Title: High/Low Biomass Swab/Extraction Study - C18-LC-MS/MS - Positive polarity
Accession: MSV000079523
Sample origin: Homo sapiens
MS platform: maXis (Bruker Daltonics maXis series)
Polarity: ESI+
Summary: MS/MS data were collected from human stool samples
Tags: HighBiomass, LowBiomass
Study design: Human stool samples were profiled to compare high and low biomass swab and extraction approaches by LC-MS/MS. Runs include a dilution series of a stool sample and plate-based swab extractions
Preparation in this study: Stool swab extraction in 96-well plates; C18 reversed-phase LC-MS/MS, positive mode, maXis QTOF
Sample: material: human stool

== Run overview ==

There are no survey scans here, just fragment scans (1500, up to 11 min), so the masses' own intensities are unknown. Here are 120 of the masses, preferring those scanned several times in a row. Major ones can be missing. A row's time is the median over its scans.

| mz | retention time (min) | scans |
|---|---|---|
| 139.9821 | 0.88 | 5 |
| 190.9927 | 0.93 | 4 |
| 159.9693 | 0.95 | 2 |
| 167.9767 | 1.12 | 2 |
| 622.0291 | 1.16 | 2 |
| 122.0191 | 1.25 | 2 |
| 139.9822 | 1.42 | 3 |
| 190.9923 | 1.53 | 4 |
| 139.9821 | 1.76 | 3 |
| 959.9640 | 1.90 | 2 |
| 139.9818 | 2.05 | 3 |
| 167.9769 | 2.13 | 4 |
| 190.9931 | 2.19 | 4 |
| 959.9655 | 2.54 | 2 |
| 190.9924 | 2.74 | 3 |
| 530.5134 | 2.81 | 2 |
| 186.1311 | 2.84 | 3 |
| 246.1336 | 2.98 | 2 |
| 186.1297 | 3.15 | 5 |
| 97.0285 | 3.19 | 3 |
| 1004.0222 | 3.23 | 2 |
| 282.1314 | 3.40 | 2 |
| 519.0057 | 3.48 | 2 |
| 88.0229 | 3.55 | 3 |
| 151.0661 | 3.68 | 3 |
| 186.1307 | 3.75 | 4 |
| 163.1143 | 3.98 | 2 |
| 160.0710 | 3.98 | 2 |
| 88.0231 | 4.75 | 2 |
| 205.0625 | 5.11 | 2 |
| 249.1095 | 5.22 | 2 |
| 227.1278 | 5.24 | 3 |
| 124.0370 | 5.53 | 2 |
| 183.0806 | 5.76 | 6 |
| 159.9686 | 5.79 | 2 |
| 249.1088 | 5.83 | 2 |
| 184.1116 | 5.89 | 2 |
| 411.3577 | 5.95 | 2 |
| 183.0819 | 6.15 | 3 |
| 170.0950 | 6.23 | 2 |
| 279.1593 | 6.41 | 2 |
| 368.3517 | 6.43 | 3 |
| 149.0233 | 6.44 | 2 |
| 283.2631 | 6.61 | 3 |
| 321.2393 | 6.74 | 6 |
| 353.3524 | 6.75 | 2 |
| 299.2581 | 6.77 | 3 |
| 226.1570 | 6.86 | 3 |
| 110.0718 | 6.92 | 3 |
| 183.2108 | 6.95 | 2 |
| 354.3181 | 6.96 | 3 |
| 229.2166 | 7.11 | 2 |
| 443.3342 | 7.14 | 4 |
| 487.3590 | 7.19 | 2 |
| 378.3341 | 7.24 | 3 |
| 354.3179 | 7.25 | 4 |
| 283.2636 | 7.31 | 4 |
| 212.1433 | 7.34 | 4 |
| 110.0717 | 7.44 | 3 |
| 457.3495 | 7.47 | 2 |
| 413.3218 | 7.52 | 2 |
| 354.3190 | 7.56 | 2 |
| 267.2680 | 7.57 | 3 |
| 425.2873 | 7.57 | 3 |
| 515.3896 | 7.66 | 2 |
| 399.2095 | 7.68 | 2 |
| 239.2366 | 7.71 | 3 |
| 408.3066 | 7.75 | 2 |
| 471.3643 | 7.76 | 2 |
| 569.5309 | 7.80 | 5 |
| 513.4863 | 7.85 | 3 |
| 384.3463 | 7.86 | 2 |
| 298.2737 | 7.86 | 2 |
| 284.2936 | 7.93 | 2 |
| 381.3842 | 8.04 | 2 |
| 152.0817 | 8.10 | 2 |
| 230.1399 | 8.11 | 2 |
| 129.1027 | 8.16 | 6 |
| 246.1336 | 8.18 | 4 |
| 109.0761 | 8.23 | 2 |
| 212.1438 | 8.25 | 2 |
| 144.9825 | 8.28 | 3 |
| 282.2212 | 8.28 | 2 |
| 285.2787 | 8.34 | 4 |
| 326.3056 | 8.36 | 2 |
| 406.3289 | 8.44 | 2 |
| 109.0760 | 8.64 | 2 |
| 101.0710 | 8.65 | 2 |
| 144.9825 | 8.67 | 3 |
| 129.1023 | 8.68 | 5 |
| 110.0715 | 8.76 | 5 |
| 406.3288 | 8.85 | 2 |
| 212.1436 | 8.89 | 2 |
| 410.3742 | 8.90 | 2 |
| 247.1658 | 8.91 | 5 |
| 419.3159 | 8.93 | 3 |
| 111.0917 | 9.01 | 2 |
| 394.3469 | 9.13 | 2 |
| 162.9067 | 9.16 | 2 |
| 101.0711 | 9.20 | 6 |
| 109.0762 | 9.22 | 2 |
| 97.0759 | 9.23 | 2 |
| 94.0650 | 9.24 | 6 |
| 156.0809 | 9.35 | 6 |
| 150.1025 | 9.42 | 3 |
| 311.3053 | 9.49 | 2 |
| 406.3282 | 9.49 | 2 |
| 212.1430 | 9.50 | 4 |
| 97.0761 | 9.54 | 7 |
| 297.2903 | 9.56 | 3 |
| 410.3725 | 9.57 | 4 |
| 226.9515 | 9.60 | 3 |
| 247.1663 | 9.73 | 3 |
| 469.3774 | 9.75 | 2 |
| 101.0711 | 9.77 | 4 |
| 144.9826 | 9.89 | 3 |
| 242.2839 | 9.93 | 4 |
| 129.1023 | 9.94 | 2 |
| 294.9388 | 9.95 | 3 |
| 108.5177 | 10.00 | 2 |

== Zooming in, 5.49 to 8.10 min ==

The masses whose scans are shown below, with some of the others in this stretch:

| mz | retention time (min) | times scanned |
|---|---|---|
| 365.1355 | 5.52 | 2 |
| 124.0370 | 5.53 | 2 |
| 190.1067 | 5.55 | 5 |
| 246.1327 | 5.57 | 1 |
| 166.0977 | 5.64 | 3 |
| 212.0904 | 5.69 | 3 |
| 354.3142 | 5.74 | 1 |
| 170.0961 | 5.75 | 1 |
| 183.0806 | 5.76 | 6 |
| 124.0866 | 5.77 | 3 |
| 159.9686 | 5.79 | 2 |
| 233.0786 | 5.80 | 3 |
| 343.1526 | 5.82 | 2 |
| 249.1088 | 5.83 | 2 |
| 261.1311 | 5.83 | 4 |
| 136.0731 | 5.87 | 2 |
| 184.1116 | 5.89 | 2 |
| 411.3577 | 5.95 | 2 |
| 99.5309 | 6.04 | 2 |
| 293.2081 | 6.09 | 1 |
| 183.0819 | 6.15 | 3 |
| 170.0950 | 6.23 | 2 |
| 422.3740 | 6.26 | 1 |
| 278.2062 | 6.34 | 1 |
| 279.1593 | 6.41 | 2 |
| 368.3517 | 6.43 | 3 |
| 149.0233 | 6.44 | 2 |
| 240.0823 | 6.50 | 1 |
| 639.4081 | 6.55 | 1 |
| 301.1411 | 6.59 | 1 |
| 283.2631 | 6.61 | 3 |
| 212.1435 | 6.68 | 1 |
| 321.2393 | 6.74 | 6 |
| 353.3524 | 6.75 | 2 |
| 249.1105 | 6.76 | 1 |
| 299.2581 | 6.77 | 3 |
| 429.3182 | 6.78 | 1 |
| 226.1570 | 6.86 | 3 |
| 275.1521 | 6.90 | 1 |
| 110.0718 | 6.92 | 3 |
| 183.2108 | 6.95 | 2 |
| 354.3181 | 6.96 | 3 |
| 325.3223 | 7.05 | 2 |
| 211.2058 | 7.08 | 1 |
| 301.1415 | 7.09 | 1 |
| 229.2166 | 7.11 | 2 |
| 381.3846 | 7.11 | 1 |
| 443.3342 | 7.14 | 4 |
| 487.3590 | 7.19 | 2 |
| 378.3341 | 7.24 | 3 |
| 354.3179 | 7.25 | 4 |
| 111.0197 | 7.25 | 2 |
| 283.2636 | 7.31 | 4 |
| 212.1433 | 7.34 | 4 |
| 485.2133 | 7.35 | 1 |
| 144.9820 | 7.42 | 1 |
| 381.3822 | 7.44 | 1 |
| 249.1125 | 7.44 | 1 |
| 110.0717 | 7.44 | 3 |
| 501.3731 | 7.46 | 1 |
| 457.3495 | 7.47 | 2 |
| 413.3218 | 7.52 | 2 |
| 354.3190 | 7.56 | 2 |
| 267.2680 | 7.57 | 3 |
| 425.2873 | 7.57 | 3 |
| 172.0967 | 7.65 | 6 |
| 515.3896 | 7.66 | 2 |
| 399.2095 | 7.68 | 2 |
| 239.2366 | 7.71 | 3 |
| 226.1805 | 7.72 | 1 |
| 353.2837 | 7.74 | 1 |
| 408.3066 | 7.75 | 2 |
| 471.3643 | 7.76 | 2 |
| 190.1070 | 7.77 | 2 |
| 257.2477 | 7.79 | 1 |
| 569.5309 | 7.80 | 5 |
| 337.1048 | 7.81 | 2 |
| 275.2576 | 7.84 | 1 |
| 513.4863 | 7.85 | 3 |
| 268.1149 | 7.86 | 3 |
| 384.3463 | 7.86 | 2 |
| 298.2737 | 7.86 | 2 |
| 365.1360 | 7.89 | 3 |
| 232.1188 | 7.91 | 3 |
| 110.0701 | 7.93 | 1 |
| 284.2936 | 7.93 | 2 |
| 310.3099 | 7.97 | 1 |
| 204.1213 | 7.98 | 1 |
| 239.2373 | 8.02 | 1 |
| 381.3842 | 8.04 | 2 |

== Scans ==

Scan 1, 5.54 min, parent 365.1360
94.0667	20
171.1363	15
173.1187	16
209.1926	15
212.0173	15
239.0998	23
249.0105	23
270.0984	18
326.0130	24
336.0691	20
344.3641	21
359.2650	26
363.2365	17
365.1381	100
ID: Tentative composition C20H22NaO5+. Another ion of the same compound would help confirm this. Much of the strong signal is not assigned to this ion.

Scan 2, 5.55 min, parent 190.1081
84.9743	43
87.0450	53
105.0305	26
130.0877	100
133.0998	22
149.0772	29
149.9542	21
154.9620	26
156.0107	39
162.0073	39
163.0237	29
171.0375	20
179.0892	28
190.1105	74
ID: Precursor loses C2H4O2 to 130.0877. By mass alone: 130.0877 C6H12NO2+, 87.0450 C4H7O2+.

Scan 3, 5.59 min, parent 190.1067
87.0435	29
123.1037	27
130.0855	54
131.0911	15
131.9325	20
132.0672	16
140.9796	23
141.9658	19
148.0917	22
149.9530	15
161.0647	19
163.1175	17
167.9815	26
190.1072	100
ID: Tentative composition C8H16NO4+. This scan alone may not settle the call.

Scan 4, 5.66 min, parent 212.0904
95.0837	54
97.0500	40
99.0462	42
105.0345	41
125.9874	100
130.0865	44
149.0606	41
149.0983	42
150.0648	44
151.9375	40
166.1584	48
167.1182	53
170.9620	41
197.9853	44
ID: Tentative composition C8H15NNaO4+. Another ion of the same compound would help confirm this. Much of the strong signal is not assigned to this ion.

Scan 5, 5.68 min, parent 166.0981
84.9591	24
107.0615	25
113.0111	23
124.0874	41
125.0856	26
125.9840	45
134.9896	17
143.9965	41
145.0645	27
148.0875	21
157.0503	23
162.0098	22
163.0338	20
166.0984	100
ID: Precursor loses H2O to 148.0875, C2H2O to 124.0874.

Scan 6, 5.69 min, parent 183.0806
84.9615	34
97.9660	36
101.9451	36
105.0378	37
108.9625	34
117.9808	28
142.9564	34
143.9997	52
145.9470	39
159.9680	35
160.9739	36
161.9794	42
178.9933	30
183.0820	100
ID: Tentative composition C13H11O+. The call may need more than this one scan. Much of the strong signal is not assigned to this ion.

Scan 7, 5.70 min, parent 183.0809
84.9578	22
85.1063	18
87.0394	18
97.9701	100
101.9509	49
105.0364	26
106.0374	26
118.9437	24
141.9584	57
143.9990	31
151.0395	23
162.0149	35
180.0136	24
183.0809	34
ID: Tentative composition C13H11O+. The call may need more than this one scan. Much of the strong signal is not assigned to this ion.

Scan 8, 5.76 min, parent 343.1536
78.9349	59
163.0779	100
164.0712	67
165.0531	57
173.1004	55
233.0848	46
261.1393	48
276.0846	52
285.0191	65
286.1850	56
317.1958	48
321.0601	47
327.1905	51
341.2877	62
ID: The ion is C20H23O5+. This scan alone may not settle the call. Much of the strong signal is not assigned to this ion.

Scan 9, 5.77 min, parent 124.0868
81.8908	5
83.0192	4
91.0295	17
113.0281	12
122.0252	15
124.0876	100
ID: The ion is C6H10N3+. This scan alone may not settle the call.

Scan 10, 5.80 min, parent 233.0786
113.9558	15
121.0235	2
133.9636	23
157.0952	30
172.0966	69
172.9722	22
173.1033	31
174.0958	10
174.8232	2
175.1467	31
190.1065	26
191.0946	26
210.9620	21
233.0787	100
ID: Tentative composition C11H14NaO4+. Another ion of the same compound would help confirm this. Much of the strong signal is not assigned to this ion.

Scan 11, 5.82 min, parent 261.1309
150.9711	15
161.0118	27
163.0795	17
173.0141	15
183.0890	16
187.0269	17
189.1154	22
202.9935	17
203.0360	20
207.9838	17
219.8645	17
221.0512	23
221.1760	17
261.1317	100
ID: Unassigned.

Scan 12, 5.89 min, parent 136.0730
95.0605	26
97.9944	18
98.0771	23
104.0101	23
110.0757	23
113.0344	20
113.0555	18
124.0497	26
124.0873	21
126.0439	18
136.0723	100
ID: Tentative composition C6H11NNaO+. Another ion of the same compound would help confirm this. Much of the strong signal is not assigned to this ion.

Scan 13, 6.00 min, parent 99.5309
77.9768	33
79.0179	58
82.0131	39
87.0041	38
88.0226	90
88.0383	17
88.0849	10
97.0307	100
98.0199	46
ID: Not annotated.

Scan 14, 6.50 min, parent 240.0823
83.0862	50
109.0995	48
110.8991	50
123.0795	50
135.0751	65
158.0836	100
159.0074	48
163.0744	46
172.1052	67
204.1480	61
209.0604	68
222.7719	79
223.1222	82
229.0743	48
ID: By mass alone: 83.0862 C6H11+.

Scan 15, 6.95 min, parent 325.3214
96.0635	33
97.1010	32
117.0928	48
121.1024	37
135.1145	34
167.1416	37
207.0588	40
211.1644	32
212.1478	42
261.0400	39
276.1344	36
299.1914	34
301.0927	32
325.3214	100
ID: By mass alone: 121.1024 C9H13+, 97.1010 C7H13+.

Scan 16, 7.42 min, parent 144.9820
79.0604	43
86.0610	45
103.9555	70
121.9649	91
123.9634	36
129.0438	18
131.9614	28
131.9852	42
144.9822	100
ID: Likely inorganic or metal-containing ion. Confidence 0.80.

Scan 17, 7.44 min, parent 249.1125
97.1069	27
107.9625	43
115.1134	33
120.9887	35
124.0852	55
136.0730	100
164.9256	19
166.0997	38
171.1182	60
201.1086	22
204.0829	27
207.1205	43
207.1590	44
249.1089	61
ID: Precursor loses CH4S to 201.1086. By mass alone: 115.1134 C7H15O+.

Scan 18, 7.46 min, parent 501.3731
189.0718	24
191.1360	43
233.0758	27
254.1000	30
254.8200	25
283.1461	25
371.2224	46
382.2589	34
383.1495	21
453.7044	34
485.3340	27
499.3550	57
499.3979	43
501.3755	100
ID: Tentative composition C26H54NaO7+. Another ion of the same compound would help confirm this. Much of the strong signal is not assigned to this ion.

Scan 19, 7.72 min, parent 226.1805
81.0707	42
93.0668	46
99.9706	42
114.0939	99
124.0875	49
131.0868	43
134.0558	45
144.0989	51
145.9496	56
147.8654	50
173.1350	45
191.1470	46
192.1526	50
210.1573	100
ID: The ion is C13H24NO2+. This scan alone may not settle the call. Much of the strong signal is not assigned to this ion.

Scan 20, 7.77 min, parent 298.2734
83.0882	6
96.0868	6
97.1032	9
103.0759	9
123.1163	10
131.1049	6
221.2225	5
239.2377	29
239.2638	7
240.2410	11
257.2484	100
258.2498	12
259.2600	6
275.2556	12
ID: Tentative composition C18H36NO2+. This scan alone may not settle the call. Confidence 0.88.

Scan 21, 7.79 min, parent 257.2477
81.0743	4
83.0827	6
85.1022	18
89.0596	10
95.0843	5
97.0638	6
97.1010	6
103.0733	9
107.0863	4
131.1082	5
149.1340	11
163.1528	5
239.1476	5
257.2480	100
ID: The ion is C16H33O2+.

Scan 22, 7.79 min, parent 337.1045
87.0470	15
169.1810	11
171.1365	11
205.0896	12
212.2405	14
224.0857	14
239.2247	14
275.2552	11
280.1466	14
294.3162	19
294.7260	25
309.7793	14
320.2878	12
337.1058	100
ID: Tentative composition C18H18NaO5+. Another ion of the same compound would help confirm this. Much of the strong signal is not assigned to this ion.

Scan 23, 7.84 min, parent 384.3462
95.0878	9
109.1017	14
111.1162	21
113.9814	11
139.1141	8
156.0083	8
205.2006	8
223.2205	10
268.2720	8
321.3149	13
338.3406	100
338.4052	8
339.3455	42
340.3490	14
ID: Tentative composition C23H46NO3+. Confidence 0.63.

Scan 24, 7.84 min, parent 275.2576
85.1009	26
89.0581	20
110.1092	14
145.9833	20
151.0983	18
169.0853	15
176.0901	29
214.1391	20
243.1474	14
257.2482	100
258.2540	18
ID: Formula candidates: C16H35O3+, score 0.76. The first would be C16H34O3 as [M+H]+. Precursor loses H2O to 257.2482. By mass alone: 85.1009 C6H13+.

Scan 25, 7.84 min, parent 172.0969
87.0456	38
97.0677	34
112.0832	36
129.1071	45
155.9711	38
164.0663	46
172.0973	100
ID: Tentative composition C8H14NO3+. This scan alone may not settle the call.

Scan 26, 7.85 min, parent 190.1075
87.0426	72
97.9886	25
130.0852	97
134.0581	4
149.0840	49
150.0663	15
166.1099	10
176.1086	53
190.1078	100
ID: Assigned product ions: 130.0852 C6H12NO2+, 87.0426 C4H7O2+. Tentative composition C8H16NO4+. Confidence 0.65.

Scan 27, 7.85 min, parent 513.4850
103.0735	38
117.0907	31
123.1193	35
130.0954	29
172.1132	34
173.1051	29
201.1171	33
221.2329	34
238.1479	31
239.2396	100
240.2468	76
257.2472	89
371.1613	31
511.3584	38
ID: Tentative composition C32H65O4+. This scan alone may not settle the call. Much of the strong signal is not assigned to this ion.

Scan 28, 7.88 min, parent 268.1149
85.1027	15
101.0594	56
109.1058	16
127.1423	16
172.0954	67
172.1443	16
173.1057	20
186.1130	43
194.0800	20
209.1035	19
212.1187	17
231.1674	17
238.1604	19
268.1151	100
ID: By mass alone: 85.1027 C6H13+.

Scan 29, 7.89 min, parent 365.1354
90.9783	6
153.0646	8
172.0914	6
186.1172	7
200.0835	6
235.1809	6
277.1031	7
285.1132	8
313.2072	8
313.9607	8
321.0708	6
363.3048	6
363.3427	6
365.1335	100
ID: Tentative composition C20H22NaO5+. Another ion of the same compound would help confirm this.

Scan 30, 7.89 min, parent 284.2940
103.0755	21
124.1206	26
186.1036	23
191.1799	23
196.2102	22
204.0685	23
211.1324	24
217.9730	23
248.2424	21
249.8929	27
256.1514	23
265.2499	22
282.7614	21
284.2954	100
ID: Tentative composition C18H38NO+. This scan alone may not settle the call. Much of the strong signal is not assigned to this ion.

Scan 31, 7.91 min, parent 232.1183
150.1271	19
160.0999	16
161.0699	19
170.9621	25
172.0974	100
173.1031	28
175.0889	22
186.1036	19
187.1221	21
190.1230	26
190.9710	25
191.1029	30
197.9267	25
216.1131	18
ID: Tentative composition C10H18NO5+. Another ion of the same compound would help confirm this.

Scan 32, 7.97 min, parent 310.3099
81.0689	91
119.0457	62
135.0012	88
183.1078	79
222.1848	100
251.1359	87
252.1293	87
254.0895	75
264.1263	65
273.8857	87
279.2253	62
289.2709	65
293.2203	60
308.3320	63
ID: Tentative composition C20H40NO+. This scan alone may not settle the call. Much of the strong signal is not assigned to this ion.

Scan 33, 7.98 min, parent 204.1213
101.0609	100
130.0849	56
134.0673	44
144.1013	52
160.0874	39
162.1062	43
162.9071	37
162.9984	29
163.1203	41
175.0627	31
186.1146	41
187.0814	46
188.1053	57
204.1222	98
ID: Precursor loses C2H4O2 to 144.1013.

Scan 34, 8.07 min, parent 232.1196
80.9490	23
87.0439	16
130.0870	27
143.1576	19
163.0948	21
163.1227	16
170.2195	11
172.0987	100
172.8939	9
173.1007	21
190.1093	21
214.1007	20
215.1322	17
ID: Precursor loses C2H2O to 190.1093, C2H4O2 to 172.0987. By mass alone: 87.0439 C4H7O2+.

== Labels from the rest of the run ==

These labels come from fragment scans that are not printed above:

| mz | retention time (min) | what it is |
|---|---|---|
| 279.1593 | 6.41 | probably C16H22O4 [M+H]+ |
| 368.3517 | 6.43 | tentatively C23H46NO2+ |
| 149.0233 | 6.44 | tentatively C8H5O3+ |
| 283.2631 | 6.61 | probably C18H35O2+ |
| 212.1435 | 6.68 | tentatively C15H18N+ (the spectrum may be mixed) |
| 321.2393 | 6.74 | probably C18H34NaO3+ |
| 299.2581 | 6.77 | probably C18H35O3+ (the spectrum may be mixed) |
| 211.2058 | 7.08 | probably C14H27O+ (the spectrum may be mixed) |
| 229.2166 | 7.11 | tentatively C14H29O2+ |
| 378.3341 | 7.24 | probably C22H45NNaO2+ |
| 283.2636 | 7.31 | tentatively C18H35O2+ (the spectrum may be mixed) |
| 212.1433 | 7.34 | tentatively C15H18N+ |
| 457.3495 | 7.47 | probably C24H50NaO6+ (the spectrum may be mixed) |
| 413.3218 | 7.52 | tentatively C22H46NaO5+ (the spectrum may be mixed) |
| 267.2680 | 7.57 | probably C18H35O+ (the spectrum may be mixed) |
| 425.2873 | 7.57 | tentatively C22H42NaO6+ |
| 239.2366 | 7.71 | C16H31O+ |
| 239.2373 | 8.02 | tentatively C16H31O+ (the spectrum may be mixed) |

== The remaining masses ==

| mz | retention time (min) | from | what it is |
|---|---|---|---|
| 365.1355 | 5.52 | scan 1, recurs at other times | tentatively C20H22NaO5+ (the spectrum may be mixed) (perhaps background, or a peak's tail) |
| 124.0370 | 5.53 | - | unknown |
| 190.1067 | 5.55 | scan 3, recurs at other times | tentatively C8H16NO4+ (perhaps background, or a peak's tail) |
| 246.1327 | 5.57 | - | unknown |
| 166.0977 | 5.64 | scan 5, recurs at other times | unknown (perhaps background, or a peak's tail) |
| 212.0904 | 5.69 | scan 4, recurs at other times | tentatively C8H15NNaO4+ (the spectrum may be mixed) (perhaps background, or a peak's tail) |
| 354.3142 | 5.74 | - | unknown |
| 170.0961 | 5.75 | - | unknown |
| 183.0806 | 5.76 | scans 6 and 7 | tentatively C13H11O+ (the spectrum may be mixed) |
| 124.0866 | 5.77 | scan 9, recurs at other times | probably C6H10N3+ (perhaps background, or a peak's tail) |
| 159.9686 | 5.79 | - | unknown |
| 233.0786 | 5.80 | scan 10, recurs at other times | tentatively C11H14NaO4+ (the spectrum may be mixed) (perhaps background, or a peak's tail) |
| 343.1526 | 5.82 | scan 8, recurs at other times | probably C20H23O5+ (the spectrum may be mixed) (perhaps background, or a peak's tail) |
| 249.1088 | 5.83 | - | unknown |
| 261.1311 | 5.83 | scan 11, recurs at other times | unknown (perhaps background, or a peak's tail) |
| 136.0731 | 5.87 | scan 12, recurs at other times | tentatively C6H11NNaO+ (the spectrum may be mixed) (perhaps background, or a peak's tail) |
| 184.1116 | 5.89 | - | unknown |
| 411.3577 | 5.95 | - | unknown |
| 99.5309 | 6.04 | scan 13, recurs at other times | unknown (perhaps background, or a peak's tail) |
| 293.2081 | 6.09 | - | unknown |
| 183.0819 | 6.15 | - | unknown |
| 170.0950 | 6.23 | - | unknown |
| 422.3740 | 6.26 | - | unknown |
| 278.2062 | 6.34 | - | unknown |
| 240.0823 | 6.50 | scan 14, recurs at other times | unknown (perhaps background, or a peak's tail) |
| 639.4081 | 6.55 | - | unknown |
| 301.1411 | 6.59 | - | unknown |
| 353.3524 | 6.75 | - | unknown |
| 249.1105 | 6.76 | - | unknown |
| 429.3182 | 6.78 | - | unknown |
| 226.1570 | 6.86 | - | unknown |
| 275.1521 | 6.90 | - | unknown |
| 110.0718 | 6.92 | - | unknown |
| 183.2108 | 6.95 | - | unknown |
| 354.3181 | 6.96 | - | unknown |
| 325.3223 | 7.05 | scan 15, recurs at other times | unknown (perhaps background, or a peak's tail) |
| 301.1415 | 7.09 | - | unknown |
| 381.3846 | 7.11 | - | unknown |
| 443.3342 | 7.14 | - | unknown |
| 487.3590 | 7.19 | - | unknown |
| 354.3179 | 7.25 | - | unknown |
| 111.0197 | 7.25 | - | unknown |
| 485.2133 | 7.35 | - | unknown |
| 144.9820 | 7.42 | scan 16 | probably an inorganic or metal-containing ion |
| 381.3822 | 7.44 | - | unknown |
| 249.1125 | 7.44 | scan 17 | unknown |
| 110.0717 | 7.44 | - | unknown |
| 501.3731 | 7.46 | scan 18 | tentatively C26H54NaO7+ (the spectrum may be mixed) |
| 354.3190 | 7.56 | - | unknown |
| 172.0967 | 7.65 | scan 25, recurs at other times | tentatively C8H14NO3+ (perhaps background, or a peak's tail) |
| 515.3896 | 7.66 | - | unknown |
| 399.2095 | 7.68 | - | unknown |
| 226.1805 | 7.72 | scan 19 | probably C13H24NO2+ (the spectrum may be mixed) |
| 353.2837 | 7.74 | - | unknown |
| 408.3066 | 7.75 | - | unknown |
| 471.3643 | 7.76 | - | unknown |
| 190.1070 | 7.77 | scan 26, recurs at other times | tentatively C8H16NO4+ (perhaps background, or a peak's tail) |
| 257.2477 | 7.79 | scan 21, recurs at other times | probably C16H33O2+ (perhaps background, or a peak's tail) |
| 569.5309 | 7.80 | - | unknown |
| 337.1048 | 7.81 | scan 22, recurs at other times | tentatively C18H18NaO5+ (the spectrum may be mixed) (perhaps background, or a peak's tail) |
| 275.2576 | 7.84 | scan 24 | unknown |
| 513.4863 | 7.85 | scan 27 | tentatively C32H65O4+ (the spectrum may be mixed) |
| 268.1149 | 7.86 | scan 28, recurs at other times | unknown (perhaps background, or a peak's tail) |
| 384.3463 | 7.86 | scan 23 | tentatively C23H46NO3+ |
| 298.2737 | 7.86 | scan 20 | tentatively C18H36NO2+ |
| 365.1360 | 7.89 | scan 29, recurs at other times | tentatively C20H22NaO5+ (perhaps background, or a peak's tail) |
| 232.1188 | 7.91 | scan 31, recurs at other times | tentatively C10H18NO5+ (perhaps background, or a peak's tail) |
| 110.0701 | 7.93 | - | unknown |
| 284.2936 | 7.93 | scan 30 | tentatively C18H38NO+ (the spectrum may be mixed) |
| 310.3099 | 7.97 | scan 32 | tentatively C20H40NO+ (the spectrum may be mixed) |
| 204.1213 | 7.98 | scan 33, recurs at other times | unknown (perhaps background, or a peak's tail) |
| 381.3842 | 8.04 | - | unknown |